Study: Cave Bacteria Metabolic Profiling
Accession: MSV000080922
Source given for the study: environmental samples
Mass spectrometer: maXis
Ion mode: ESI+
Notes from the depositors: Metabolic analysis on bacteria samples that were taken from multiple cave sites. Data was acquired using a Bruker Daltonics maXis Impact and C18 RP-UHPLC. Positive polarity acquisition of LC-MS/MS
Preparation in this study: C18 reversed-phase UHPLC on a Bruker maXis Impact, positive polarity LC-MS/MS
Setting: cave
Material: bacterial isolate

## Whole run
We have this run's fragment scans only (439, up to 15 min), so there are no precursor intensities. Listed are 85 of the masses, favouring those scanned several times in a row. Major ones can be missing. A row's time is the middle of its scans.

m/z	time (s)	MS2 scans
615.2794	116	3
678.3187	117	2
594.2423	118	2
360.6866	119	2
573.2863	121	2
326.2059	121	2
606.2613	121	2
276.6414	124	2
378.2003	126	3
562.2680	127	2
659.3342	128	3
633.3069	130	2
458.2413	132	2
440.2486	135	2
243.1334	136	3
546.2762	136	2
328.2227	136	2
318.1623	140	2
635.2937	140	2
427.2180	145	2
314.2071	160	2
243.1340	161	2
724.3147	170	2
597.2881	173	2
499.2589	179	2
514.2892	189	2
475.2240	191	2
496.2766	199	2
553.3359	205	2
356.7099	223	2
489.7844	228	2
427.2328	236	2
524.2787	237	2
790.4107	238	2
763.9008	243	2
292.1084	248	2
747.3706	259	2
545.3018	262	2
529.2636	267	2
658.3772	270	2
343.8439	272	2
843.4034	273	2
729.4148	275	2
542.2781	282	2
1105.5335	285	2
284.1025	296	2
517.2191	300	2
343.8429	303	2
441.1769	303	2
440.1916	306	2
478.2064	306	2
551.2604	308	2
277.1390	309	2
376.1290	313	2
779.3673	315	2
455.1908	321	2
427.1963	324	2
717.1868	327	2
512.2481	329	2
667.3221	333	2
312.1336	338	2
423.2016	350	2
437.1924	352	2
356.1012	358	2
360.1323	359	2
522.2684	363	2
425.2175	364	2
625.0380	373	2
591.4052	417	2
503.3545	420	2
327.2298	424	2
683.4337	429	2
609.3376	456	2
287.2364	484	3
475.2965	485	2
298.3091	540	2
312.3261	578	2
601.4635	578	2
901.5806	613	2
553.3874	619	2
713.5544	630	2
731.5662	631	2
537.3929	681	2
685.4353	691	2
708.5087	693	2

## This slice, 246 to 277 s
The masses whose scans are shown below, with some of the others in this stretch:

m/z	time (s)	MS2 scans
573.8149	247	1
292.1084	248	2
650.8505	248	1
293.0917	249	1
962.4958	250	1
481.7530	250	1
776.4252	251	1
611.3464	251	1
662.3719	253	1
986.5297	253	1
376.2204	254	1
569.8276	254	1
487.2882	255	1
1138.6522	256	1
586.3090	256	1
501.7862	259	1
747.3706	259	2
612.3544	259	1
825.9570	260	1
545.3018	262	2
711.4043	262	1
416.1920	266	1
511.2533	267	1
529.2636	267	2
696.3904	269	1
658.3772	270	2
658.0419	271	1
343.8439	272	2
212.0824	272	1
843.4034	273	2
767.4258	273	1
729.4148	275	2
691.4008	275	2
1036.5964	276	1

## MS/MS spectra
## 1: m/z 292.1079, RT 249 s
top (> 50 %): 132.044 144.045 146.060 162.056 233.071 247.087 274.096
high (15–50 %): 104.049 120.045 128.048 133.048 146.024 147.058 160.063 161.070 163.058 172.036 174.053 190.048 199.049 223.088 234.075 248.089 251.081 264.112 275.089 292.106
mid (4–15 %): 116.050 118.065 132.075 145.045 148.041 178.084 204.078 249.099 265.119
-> Ion C17H14N3O2+, likely [M+H]+ of C17H13N3O2; structure open. Confidence 0.80.
Peak assignments: 292.106: precursor; 274.096: C17H12N3O+ (H2O lost); 264.112: C16H14N3O+ (CO lost); 251.081: C15H11N2O2+ (C2H3N lost); 247.087: C16H11N2O+ (CH3NO lost); 233.071: C15H9N2O+ (C2H5NO lost); 223.088: C14H11N2O+ (C3H3NO lost); 204.078: C10H10N3O2+ (C7H4 lost); 199.049: C11H7N2O2+ (C6H7N lost); 162.056: C9H8NO2+; 161.070: C9H9N2O+; 148.041: C8H6NO2+; 146.060: C9H8NO+; 144.045: C9H6NO+; 132.044: C8H6NO+; 128.048: C9H6N+; 120.045: C7H6NO+; 118.065: C8H8N+; 116.050: C8H6N+; 104.049: C7H6N+

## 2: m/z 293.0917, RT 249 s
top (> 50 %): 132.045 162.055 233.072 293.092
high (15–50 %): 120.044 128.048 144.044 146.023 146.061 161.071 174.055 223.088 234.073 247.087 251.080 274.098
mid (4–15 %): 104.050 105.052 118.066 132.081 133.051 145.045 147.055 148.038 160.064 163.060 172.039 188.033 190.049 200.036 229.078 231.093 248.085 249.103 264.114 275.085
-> Ion C17H13N2O3+, likely [M+H]+ of C17H12N2O3; structure open. Confidence 0.88.
Ranked candidates: 0.18 O=C1CC2(O)c3ccccc3N3C(=O)c4ccccc4N1C32 as [M+H]+; 0.07 2-[(2,5-dioxo-1-phenylpyrrolidin-3-yl)amino]benzoic acid, O=C(O)c1ccccc1NC1CC(=O)N(c2ccccc2)C1=O as [M+H-H2O]+; 0.04 3-(1,2-benzoxazol-3-yl)-1-phenylpyrrolidine-2,5-dione, O=C1CC(c2noc3ccccc23)C(=O)N1c1ccccc1 as [M+H]+; 0.71 something else
Peak assignments: 293.092: precursor; 275.085: C17H11N2O2+ (H2O lost); 251.080: C15H11N2O2+ (C2H2O lost); 249.103: C16H13N2O+ (CO2 lost); 247.087: C16H11N2O+ (CH2O2 lost); 233.072: C15H9N2O+ (C2H4O2 lost); 231.093: C16H11N2+ (CH2O3 lost); 229.078: C16H9N2+ (CH2O2 + H2O lost); 223.088: C14H11N2O+ (C3H2O2 lost); 200.036: C11H6NO3+ (C6H7N lost); 190.049: C10H8NO3+; 188.033: C10H6NO3+; 174.055: C10H8NO2+; 172.039: C10H6NO2+; 162.055: C9H8NO2+; 161.071: C9H9N2O+; 148.038: C8H6NO2+; 147.055: C8H7N2O+; 146.061: C9H8NO+; 144.044: C9H6NO+; 132.045: C8H6NO+; 128.048: C9H6N+; 120.044: C7H6NO+; 118.066: C8H8N+; 104.050: C7H6N+

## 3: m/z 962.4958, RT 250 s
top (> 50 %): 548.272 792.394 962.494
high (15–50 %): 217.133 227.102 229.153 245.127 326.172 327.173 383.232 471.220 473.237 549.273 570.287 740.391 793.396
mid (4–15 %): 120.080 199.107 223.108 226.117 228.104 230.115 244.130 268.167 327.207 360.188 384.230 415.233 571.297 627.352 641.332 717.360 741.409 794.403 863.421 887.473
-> Ion C48H68N9O12+, likely [M+H]+ of C48H67N9O12; structure open. Confidence 0.83.
Ranked candidates for C48H67N9O12 [M+H]+: 0.14 CC(NC(=O)C(N)C(C)C)C(=O)N1CCCC1C(=O)NC(Cc1ccccc1)C(=O)N1CCCC1C(=O)NC(CCC(=O)O)C(=O)NC(C(=O)NC(Cc1ccccc1)C(=O)NCC(=O)O)C(C)C (in silico); 0.86 something else
Peak assignments: 962.494: precursor; 887.473: C46H63N8O10+ (C2H5NO2 lost); 223.108: C11H15N2O3+; 217.133: C13H17N2O+; 120.080: C8H10N+

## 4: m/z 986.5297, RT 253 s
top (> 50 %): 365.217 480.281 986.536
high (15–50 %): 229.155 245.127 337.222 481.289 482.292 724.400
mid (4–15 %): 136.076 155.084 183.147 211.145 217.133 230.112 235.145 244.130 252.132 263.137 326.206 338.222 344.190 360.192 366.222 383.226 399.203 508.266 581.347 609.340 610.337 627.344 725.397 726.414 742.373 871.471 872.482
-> [M+H]+ of C51H71N9O11; a weak lead is CCC(C)C(NC(=O)C1CCCN1C(=O)CNC(=O)C1CCCN1C(=O)C(Cc1ccccc1)NC(=O)C1CCCN1C(=O)C(Cc1ccc(O)cc1)NC(=O)C(N)C(C)C)C(=O)N1CCCC1C(=O)O or something close to it. Confidence 0.51.
Peak assignments: 986.536: precursor; 235.145: C13H19N2O2+; 229.155: C11H21N2O3+; 217.133: C13H17N2O+; 211.145: C11H19N2O2+; 155.084: C12H11+; 136.076: C8H10NO+

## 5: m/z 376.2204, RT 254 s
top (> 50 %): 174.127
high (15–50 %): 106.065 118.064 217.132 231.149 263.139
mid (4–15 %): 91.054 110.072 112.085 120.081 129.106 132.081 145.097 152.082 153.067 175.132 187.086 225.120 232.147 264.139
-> Best ion formula, uncertain: C20H30N3O4+. A better scan would help confirm this. Confidence 0.84.
Peak assignments: 264.139: C18H18NO+; 263.139: C14H19N2O3+; 232.147: C13H18N3O+; 231.149: C14H19N2O+; 217.132: C13H17N2O+; 187.086: C11H11N2O+; 174.127: C12H16N+; 153.067: C7H9N2O2+; 152.082: C7H10N3O+; 145.097: C6H13N2O2+; 132.081: C9H10N+; 120.081: C8H10N+; 118.064: C8H8N+; 112.085: C5H10N3+; 110.072: C5H8N3+; 106.065: C7H8N+; 91.054: C7H7+

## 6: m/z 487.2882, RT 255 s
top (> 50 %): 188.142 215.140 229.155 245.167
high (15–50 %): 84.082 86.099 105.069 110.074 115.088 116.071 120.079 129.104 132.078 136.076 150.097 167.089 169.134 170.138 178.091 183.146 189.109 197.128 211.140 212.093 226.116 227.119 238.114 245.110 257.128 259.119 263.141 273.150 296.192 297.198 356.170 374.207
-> Ion C26H39N4O5+, likely [M+H]+ of C26H38N4O5; structure open. A better scan would help confirm this. Confidence 0.72.
Peak assignments: 374.207: C20H28N3O4+; 297.198: C19H25N2O+; 273.150: C17H21O3+; 259.119: C13H15N4O2+; 257.128: C15H17N2O2+; 245.167: C15H21N2O+; 245.110: C17H13N2+; 229.155: C11H21N2O3+; 227.119: C14H15N2O+; 215.140: C10H19N2O3+; 212.093: C10H14NO4+; 211.140: C6H19N4O4+; 197.128: C10H17N2O2+; 188.142: C13H18N+; 169.134: C9H17N2O+; 136.076: C8H10NO+; 132.078: C4H10N3O2+; 129.104: C6H13N2O+; 116.071: C5H10NO2+; 115.088: C5H11N2O+; 105.069: C8H9+; 84.082: C5H10N+

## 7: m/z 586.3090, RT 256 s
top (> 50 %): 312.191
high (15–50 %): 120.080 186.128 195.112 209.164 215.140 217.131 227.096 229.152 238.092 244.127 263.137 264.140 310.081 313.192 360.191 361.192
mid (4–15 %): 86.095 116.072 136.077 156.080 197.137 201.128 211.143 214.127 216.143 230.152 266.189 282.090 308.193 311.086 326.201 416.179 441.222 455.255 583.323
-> Best ion formula, uncertain: C26H44N5O10+. A better scan would help confirm this. Confidence 0.77.
Peak assignments: 455.255: C21H35N4O7+; 416.179: C16H26N5O8+; 326.201: C11H28N5O6+; 308.193: C11H26N5O5+; 264.140: C18H18NO+; 227.096: C12H11N4O+; 215.140: C10H19N2O3+; 211.143: C11H19N2O2+; 209.164: C12H21N2O+; 201.128: C14H17O+; 195.112: C10H15N2O2+; 186.128: C13H16N+; 156.080: C11H10N+; 136.077: C8H10NO+; 120.080: C8H10N+; 116.072: C5H10NO2+; 86.095: C5H12N+

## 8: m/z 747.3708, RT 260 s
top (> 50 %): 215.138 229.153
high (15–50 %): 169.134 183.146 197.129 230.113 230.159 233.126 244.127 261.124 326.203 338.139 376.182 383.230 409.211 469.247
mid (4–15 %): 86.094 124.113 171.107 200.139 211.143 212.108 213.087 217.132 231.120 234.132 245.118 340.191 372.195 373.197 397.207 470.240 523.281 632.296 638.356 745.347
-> Ion C39H51N6O9+, likely [M+H]+ of C39H50N6O9; structure open. A better scan would help confirm this. Confidence 0.90.
Peak assignments: 638.356: C34H48N5O7+; 632.296: C35H42N3O8+; 340.191: C21H26NO3+; 326.203: C11H28N5O6+; 261.124: C14H17N2O3+; 230.113: C9H16N3O4+; 229.153: C11H21N2O3+; 215.138: C10H19N2O3+; 212.108: C14H14NO+; 200.139: C9H18N3O2+; 197.129: C10H17N2O2+; 169.134: C9H17N2O+; 124.113: C8H14N+

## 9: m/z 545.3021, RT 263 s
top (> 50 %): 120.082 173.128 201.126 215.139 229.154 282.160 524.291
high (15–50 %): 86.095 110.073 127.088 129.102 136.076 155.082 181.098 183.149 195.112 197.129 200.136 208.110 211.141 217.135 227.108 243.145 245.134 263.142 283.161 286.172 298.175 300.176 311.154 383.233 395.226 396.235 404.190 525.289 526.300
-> By mass alone: 127.088 C6H11N2O+, 86.095 C5H12N+. No confident formula. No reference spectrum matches.

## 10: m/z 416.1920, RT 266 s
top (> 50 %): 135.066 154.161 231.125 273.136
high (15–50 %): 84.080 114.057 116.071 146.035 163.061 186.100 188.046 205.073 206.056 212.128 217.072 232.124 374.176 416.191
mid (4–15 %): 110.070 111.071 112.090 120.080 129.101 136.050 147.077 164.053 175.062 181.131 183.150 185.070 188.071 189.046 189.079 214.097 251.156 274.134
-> By mass alone: 154.161 C10H20N+, 116.071 C5H10NO2+, 114.057 C5H8NO2+, 84.080 C5H10N+. No confident formula. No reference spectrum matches.

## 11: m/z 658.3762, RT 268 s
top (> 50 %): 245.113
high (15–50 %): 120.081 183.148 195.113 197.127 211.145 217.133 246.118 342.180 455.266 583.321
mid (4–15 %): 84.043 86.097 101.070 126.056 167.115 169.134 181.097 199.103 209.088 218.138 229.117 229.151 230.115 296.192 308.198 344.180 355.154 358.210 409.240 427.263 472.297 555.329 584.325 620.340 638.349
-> By mass alone: 101.070 C4H9N2O+, 86.097 C5H12N+. No confident formula. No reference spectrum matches.

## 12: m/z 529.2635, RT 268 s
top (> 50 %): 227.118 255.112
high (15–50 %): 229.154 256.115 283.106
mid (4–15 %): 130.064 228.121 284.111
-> Best ion formula, uncertain: C27H37N4O7+. Another ion of the same compound would help confirm this. Confidence 0.70.
Peak assignments: 229.154: C11H21N2O3+; 227.118: C14H15N2O+; 130.064: C9H8N+

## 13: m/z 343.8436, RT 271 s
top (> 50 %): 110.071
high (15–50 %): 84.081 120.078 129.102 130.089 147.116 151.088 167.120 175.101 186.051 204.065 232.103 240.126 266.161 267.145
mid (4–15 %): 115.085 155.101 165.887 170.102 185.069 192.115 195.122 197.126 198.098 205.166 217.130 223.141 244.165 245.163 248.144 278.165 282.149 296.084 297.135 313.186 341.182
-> By mass alone: 84.081 C5H10N+. No confident formula. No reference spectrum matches.

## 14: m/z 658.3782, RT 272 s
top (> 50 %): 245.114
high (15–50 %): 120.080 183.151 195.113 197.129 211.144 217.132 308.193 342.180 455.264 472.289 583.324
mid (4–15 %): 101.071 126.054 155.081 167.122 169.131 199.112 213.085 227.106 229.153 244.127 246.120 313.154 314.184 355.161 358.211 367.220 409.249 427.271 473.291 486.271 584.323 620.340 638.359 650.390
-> By mass alone: 101.071 C4H9N2O+. No confident formula. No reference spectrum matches.

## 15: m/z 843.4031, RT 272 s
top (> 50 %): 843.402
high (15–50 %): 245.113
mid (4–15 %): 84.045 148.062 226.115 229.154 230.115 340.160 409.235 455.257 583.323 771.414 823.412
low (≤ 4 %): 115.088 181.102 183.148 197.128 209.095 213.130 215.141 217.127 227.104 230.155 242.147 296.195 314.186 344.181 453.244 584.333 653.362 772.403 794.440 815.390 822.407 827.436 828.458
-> Best ion formula, uncertain: C41H56N8NaO10+. Another ion of the same compound would help confirm this. Confidence 0.68.
Peak assignments: 843.402: precursor; 217.127: C6H18N4NaO3+; 181.102: C14H13+; 115.088: C5H11N2O+; 84.045: C4H6NO+

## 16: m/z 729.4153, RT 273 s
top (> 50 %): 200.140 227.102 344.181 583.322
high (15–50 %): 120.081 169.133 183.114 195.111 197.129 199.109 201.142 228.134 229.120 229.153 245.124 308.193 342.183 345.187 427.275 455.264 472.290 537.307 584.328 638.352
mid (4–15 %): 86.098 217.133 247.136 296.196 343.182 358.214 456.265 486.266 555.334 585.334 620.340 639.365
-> Losses from the precursor: C3H9NO2 to 638.352. By mass alone: 86.098 C5H12N+. No confident formula. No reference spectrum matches.

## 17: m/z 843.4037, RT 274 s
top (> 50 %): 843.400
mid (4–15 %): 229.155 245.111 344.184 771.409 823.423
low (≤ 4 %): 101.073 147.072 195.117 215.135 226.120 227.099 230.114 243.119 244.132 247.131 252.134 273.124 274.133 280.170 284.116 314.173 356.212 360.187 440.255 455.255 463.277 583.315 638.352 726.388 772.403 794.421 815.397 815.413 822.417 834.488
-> Best ion formula, uncertain: C41H56N8NaO10+. Another ion of the same compound would help confirm this. Confidence 0.72.
Peak assignments: 843.400: precursor; 815.413: C40H56N8NaO9+ (CO lost); 195.117: C15H15+

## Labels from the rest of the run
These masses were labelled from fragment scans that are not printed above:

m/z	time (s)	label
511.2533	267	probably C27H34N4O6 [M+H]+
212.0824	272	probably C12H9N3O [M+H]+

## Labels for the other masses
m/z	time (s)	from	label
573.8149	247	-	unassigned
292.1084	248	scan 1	probably C17H13N3O2 [M+H]+
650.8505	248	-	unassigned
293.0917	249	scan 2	probably C17H12N2O3 [M+H]+
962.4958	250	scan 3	probably C48H67N9O12 [M+H]+
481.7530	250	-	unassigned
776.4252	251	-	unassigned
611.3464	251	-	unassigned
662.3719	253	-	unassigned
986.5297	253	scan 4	tentatively CCC(C)C(NC(=O)C1CCCN1C(=O)CNC(=O)C1CCCN1C(=O)C(Cc1ccccc1)NC(=O)C1CCCN1C(=O)C(Cc1ccc(O)cc1)NC(=O)C(N)C(C)C)C(=O)N1CCCC1C(=O)O or an isomer, C51H71N9O11 [M+H]+
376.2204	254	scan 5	tentatively C20H30N3O4+
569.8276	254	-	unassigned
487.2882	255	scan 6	probably C26H38N4O5 [M+H]+
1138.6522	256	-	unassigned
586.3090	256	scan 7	tentatively C26H44N5O10+
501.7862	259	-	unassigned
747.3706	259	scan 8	probably C39H50N6O9 [M+H]+
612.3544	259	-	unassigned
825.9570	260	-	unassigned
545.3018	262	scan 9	unassigned
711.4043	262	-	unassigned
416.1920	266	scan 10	unassigned
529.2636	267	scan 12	tentatively C27H37N4O7+
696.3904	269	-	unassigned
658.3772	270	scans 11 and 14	unassigned
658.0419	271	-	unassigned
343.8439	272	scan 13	unassigned
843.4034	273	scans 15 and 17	tentatively C41H56N8NaO10+
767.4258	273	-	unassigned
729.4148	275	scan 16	unassigned
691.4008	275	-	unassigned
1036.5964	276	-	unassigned